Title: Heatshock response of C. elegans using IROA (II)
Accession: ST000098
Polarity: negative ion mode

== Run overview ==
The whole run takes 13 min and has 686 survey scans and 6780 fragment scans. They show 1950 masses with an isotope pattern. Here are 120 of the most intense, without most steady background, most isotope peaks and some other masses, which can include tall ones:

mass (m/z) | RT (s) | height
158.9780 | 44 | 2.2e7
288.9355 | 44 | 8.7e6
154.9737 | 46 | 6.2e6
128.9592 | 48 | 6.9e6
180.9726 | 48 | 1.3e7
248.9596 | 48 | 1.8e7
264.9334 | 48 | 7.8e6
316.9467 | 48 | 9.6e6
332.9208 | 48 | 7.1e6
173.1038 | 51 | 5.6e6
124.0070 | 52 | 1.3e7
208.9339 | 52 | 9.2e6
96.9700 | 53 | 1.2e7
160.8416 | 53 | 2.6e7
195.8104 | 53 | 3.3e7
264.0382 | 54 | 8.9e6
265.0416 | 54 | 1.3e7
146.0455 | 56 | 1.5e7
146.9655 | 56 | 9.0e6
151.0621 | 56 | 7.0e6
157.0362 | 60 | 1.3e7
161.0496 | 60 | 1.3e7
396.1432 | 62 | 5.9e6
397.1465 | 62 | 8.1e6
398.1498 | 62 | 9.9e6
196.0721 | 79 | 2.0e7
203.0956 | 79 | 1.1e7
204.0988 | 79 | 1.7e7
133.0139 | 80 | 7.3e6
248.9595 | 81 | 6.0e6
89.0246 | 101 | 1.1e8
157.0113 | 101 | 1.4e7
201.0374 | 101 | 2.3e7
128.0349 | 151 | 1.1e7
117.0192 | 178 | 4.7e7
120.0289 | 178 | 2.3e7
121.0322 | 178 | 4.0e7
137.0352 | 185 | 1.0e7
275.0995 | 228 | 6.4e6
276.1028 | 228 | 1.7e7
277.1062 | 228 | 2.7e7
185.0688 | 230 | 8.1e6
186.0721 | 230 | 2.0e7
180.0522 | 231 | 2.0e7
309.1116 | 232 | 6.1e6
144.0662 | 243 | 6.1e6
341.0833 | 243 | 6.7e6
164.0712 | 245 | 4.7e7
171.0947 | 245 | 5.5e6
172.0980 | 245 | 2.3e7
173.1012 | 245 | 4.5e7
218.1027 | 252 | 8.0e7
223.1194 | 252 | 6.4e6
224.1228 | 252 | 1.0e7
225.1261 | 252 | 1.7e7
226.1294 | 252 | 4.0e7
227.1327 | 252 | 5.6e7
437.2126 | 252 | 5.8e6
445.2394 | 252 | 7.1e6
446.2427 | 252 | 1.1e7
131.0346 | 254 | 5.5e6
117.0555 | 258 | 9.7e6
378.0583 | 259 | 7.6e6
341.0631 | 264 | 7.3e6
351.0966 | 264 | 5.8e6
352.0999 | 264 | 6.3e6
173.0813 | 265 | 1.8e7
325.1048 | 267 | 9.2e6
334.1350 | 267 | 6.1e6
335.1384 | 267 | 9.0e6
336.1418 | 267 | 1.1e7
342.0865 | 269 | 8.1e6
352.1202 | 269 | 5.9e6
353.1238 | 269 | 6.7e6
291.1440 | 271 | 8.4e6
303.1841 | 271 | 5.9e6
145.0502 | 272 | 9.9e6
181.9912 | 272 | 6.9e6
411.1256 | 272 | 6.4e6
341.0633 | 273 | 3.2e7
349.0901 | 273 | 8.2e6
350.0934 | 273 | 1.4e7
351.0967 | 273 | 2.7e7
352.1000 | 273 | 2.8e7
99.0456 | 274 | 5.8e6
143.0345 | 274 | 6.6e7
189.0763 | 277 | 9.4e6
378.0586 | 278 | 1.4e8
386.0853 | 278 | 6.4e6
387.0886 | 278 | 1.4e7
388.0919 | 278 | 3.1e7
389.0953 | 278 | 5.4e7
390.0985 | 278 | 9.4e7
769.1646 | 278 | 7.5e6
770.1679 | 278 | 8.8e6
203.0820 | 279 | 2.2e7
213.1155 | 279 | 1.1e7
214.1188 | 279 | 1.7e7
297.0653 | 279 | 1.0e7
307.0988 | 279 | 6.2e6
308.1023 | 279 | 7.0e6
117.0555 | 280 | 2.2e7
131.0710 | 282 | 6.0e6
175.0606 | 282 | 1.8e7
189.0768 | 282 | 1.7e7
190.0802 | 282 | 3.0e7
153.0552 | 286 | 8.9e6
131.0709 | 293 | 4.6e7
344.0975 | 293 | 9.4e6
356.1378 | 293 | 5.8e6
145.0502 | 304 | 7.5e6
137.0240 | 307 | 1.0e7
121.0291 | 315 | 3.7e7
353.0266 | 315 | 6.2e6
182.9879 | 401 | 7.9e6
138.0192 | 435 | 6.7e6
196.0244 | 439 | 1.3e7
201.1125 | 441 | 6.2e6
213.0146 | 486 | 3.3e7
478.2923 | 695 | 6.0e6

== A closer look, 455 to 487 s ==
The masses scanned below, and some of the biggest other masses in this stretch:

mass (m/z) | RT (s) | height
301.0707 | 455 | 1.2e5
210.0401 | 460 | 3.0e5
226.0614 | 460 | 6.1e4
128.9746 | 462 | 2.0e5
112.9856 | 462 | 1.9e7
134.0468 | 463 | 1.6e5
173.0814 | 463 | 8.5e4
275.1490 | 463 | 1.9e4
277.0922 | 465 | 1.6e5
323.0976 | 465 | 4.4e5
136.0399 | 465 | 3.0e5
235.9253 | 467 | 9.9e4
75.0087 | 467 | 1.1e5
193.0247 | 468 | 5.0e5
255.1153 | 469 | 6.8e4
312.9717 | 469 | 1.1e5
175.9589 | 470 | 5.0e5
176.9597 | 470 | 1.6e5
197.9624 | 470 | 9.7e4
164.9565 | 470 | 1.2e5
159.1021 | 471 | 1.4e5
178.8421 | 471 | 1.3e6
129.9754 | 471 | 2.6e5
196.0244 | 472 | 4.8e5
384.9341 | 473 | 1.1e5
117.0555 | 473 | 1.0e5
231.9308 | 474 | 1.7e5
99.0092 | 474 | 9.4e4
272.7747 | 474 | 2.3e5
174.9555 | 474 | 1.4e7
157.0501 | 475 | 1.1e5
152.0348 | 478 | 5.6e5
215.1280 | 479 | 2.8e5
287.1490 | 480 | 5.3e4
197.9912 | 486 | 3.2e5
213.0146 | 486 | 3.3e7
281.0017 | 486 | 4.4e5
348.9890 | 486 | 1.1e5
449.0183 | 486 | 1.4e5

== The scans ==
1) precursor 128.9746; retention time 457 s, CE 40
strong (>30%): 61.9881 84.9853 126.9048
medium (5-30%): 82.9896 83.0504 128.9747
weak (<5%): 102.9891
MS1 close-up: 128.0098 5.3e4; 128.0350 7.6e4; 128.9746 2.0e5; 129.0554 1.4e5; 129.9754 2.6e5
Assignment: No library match. No confident formula. Losses from the precursor: CO2 to 84.9853. The spectrum may be mixed.

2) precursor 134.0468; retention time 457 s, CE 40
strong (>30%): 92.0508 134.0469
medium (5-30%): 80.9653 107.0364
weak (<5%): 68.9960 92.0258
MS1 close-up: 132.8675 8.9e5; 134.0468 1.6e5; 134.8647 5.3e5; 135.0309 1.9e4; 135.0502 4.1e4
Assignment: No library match. No confident formula. Losses from the precursor: HCN to 107.0364.

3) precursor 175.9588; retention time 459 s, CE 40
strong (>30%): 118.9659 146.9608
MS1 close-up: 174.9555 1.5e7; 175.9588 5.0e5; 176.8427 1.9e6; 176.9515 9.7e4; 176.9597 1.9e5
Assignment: Reads as inorganic or metal-containing ion. Estimated probability 0.80.

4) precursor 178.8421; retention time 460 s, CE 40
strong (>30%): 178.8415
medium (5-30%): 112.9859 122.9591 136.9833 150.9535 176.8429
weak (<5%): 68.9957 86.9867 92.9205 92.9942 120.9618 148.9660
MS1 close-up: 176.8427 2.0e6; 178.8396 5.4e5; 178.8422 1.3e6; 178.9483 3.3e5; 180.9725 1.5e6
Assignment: Reads as inorganic or metal-containing ion. Estimated probability 0.80.

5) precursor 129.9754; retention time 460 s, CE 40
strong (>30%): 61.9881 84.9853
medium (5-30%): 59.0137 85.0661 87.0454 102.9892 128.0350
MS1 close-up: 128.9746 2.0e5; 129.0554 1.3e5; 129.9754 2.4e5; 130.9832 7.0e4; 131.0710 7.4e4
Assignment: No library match. No confident formula.

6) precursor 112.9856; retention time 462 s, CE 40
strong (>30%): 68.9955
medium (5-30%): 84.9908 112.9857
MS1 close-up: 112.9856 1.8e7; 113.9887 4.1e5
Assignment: Composition C2F3O2-; not identified further. Possibly formed in the source. Estimated probability 0.97.
Assigned peaks: 68.9955 = CF3- (CO2 lost); 84.9908 = CF3O- (CO lost); 112.9857 = precursor

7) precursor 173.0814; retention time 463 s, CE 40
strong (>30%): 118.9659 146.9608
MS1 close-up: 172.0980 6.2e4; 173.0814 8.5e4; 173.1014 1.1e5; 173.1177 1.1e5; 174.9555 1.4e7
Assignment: Best ion formula, uncertain: C8H13O4-. Some main peaks are unassigned, so the spectrum may be mixed. The spectrum may be mixed.

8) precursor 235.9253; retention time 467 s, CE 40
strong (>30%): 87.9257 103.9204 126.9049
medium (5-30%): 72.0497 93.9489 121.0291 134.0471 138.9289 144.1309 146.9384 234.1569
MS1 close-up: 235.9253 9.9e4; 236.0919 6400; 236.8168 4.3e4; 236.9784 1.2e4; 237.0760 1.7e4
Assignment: Reads as inorganic or metal-containing ion. Estimated probability 0.80.

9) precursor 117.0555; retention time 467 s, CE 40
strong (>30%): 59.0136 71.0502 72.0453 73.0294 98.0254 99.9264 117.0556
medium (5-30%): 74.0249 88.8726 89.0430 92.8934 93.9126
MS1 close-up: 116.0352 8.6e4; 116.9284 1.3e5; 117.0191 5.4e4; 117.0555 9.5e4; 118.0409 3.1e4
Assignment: Composition C5H9O3-; not identified further. Estimated probability 0.97.
Assigned peaks: 59.0136 = C2H3O2- (C3H6O lost); 71.0502 = C4H7O- (CH2O2 lost); 73.0294 = C3H5O2- (C2H4O lost); 117.0556 = precursor

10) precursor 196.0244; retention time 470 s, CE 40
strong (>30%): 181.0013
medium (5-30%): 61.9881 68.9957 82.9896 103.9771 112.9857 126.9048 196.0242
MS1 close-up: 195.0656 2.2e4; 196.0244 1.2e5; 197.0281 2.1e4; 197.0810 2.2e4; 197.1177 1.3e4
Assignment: Composition C8H6NO5-; not identified further. Estimated probability 0.99.

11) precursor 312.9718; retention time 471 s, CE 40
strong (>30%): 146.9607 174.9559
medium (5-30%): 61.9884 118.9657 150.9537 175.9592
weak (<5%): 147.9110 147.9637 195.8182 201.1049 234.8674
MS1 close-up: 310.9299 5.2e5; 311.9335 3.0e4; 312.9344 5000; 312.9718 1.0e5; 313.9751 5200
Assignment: Reads as inorganic or metal-containing ion. Estimated probability 0.65.

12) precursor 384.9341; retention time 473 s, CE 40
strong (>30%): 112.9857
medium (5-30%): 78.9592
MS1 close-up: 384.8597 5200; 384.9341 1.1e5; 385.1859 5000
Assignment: Reads as inorganic or metal-containing ion. Estimated probability 0.65.

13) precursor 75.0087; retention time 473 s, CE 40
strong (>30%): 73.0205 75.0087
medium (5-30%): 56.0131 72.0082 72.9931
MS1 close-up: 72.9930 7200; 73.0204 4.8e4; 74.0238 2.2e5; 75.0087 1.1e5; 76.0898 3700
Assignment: Best ion formula, uncertain: C2H3O3-.

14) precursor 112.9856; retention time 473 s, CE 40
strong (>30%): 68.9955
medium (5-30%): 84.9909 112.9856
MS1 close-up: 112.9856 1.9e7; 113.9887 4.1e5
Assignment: Composition C2F3O2-; not identified further. Possibly formed in the source. Estimated probability 0.97.
Assigned peaks: 68.9955 = CF3- (CO2 lost); 84.9909 = CF3O- (CO lost); 112.9856 = precursor

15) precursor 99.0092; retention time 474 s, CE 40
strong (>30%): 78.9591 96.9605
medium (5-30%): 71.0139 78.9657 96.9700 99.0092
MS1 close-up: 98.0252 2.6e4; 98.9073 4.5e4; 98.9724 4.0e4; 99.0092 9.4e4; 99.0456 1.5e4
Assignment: Reads as inorganic or metal-containing ion. Estimated probability 0.80. The spectrum may be mixed.

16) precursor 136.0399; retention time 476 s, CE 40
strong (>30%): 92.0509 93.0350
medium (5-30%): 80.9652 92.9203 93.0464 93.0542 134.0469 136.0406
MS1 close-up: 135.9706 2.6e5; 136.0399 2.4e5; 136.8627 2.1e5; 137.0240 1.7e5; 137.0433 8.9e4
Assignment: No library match. No confident formula. Losses from the precursor: HNCO to 93.0350, CO2 to 92.0509. The spectrum may be mixed.

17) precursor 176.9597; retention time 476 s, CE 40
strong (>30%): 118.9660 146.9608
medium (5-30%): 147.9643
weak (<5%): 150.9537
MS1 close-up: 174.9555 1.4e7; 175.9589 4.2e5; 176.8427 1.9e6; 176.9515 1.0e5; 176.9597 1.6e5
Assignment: Reads as inorganic or metal-containing ion. Estimated probability 0.80. The spectrum may be mixed.

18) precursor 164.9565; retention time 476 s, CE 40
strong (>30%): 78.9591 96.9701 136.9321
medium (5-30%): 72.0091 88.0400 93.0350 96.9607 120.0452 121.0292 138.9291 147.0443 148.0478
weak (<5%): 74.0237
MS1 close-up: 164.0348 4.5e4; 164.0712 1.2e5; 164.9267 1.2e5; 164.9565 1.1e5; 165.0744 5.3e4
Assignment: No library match. No confident formula. The spectrum may be mixed.

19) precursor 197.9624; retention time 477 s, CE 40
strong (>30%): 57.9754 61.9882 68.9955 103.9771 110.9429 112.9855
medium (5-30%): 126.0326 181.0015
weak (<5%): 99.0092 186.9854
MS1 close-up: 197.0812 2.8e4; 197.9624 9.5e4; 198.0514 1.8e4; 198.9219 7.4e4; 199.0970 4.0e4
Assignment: Reads as inorganic or metal-containing ion. Estimated probability 0.80.

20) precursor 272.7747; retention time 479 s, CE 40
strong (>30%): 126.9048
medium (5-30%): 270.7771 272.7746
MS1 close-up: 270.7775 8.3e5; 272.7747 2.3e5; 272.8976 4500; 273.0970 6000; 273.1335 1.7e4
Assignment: Reads as inorganic or metal-containing ion. Estimated probability 0.65.

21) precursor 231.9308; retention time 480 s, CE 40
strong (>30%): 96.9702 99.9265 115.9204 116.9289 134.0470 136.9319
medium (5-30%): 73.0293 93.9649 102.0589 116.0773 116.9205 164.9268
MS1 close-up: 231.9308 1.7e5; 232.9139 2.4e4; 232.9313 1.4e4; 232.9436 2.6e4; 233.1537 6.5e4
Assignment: Reads as inorganic or metal-containing ion. Estimated probability 0.80.

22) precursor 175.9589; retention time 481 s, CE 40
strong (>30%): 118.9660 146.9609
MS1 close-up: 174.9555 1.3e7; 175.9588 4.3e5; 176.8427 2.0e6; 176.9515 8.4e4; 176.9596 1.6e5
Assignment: Reads as inorganic or metal-containing ion. Estimated probability 0.80.

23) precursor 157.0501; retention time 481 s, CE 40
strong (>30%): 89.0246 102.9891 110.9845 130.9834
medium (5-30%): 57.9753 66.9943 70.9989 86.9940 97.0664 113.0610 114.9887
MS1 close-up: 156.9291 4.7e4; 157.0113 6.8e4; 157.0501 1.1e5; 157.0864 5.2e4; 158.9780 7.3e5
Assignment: Best ion formula, uncertain: C7H9O4-. Some main peaks are unassigned, so the spectrum may be mixed. The spectrum may be mixed.

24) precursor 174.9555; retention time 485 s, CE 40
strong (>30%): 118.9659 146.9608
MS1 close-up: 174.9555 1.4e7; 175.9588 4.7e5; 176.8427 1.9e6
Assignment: Probably not a sample metabolite as such: calcium adduct ion, CaC3H3O6-. Estimated probability 0.89.

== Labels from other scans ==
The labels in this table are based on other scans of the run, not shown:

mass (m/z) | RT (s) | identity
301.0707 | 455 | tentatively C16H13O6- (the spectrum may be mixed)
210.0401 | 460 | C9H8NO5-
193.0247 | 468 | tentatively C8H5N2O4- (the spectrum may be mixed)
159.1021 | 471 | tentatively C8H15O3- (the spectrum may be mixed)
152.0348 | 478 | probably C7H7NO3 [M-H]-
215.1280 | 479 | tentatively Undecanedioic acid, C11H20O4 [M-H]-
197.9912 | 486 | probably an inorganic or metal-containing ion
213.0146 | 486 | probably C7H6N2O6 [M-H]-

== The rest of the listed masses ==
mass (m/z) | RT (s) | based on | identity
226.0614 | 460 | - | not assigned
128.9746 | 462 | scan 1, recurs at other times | not assigned (perhaps background, or a peak's tail)
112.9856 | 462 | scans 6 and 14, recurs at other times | C2F3O2- (perhaps background, or a peak's tail)
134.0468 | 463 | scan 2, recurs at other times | not assigned (perhaps background, or a peak's tail)
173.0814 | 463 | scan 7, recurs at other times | tentatively C8H13O4- (the spectrum may be mixed) (perhaps background, or a peak's tail)
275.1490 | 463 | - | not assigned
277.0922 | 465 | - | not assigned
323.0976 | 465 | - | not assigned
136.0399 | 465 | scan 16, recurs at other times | not assigned (perhaps background, or a peak's tail)
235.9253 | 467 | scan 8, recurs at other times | probably an inorganic or metal-containing ion (perhaps background, or a peak's tail)
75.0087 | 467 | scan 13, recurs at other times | tentatively C2H3O3- (perhaps background, or a peak's tail)
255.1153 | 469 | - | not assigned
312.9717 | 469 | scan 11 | probably an inorganic or metal-containing ion
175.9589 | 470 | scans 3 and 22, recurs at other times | probably an inorganic or metal-containing ion (perhaps background, or a peak's tail)
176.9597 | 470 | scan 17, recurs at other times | probably an inorganic or metal-containing ion (perhaps background, or a peak's tail)
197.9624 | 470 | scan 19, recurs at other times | probably an inorganic or metal-containing ion (perhaps background, or a peak's tail)
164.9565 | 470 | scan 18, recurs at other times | not assigned (perhaps background, or a peak's tail)
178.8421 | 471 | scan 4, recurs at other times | probably an inorganic or metal-containing ion (perhaps background, or a peak's tail)
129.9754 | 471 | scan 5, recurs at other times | not assigned (perhaps background, or a peak's tail)
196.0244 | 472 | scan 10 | C8H6NO5-
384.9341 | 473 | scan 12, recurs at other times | probably an inorganic or metal-containing ion (perhaps background, or a peak's tail)
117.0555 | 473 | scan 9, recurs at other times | C5H9O3- (perhaps background, or a peak's tail)
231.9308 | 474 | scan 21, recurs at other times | probably an inorganic or metal-containing ion (perhaps background, or a peak's tail)
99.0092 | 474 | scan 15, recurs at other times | probably an inorganic or metal-containing ion (perhaps background, or a peak's tail)
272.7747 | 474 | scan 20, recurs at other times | probably an inorganic or metal-containing ion (perhaps background, or a peak's tail)
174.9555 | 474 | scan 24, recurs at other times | probably a calcium adduct ion (perhaps background, or a peak's tail)
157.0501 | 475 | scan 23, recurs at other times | tentatively C7H9O4- (the spectrum may be mixed) (perhaps background, or a peak's tail)
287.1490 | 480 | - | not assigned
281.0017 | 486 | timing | probably [M-H+HCOONa]- of the molecule that gives 213.0146 (C7H6N2O6)
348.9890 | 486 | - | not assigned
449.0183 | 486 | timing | probably [2M+Na-2H]- of the molecule that gives 213.0146 (C7H6N2O6)

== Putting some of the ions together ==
- At 486 s, 3 masses probably come from one molecule, C7H6N2O6: 213.0146 [M-H]-, 281.0017 [M-H+HCOONa]- and 449.0183 [2M+Na-2H]-.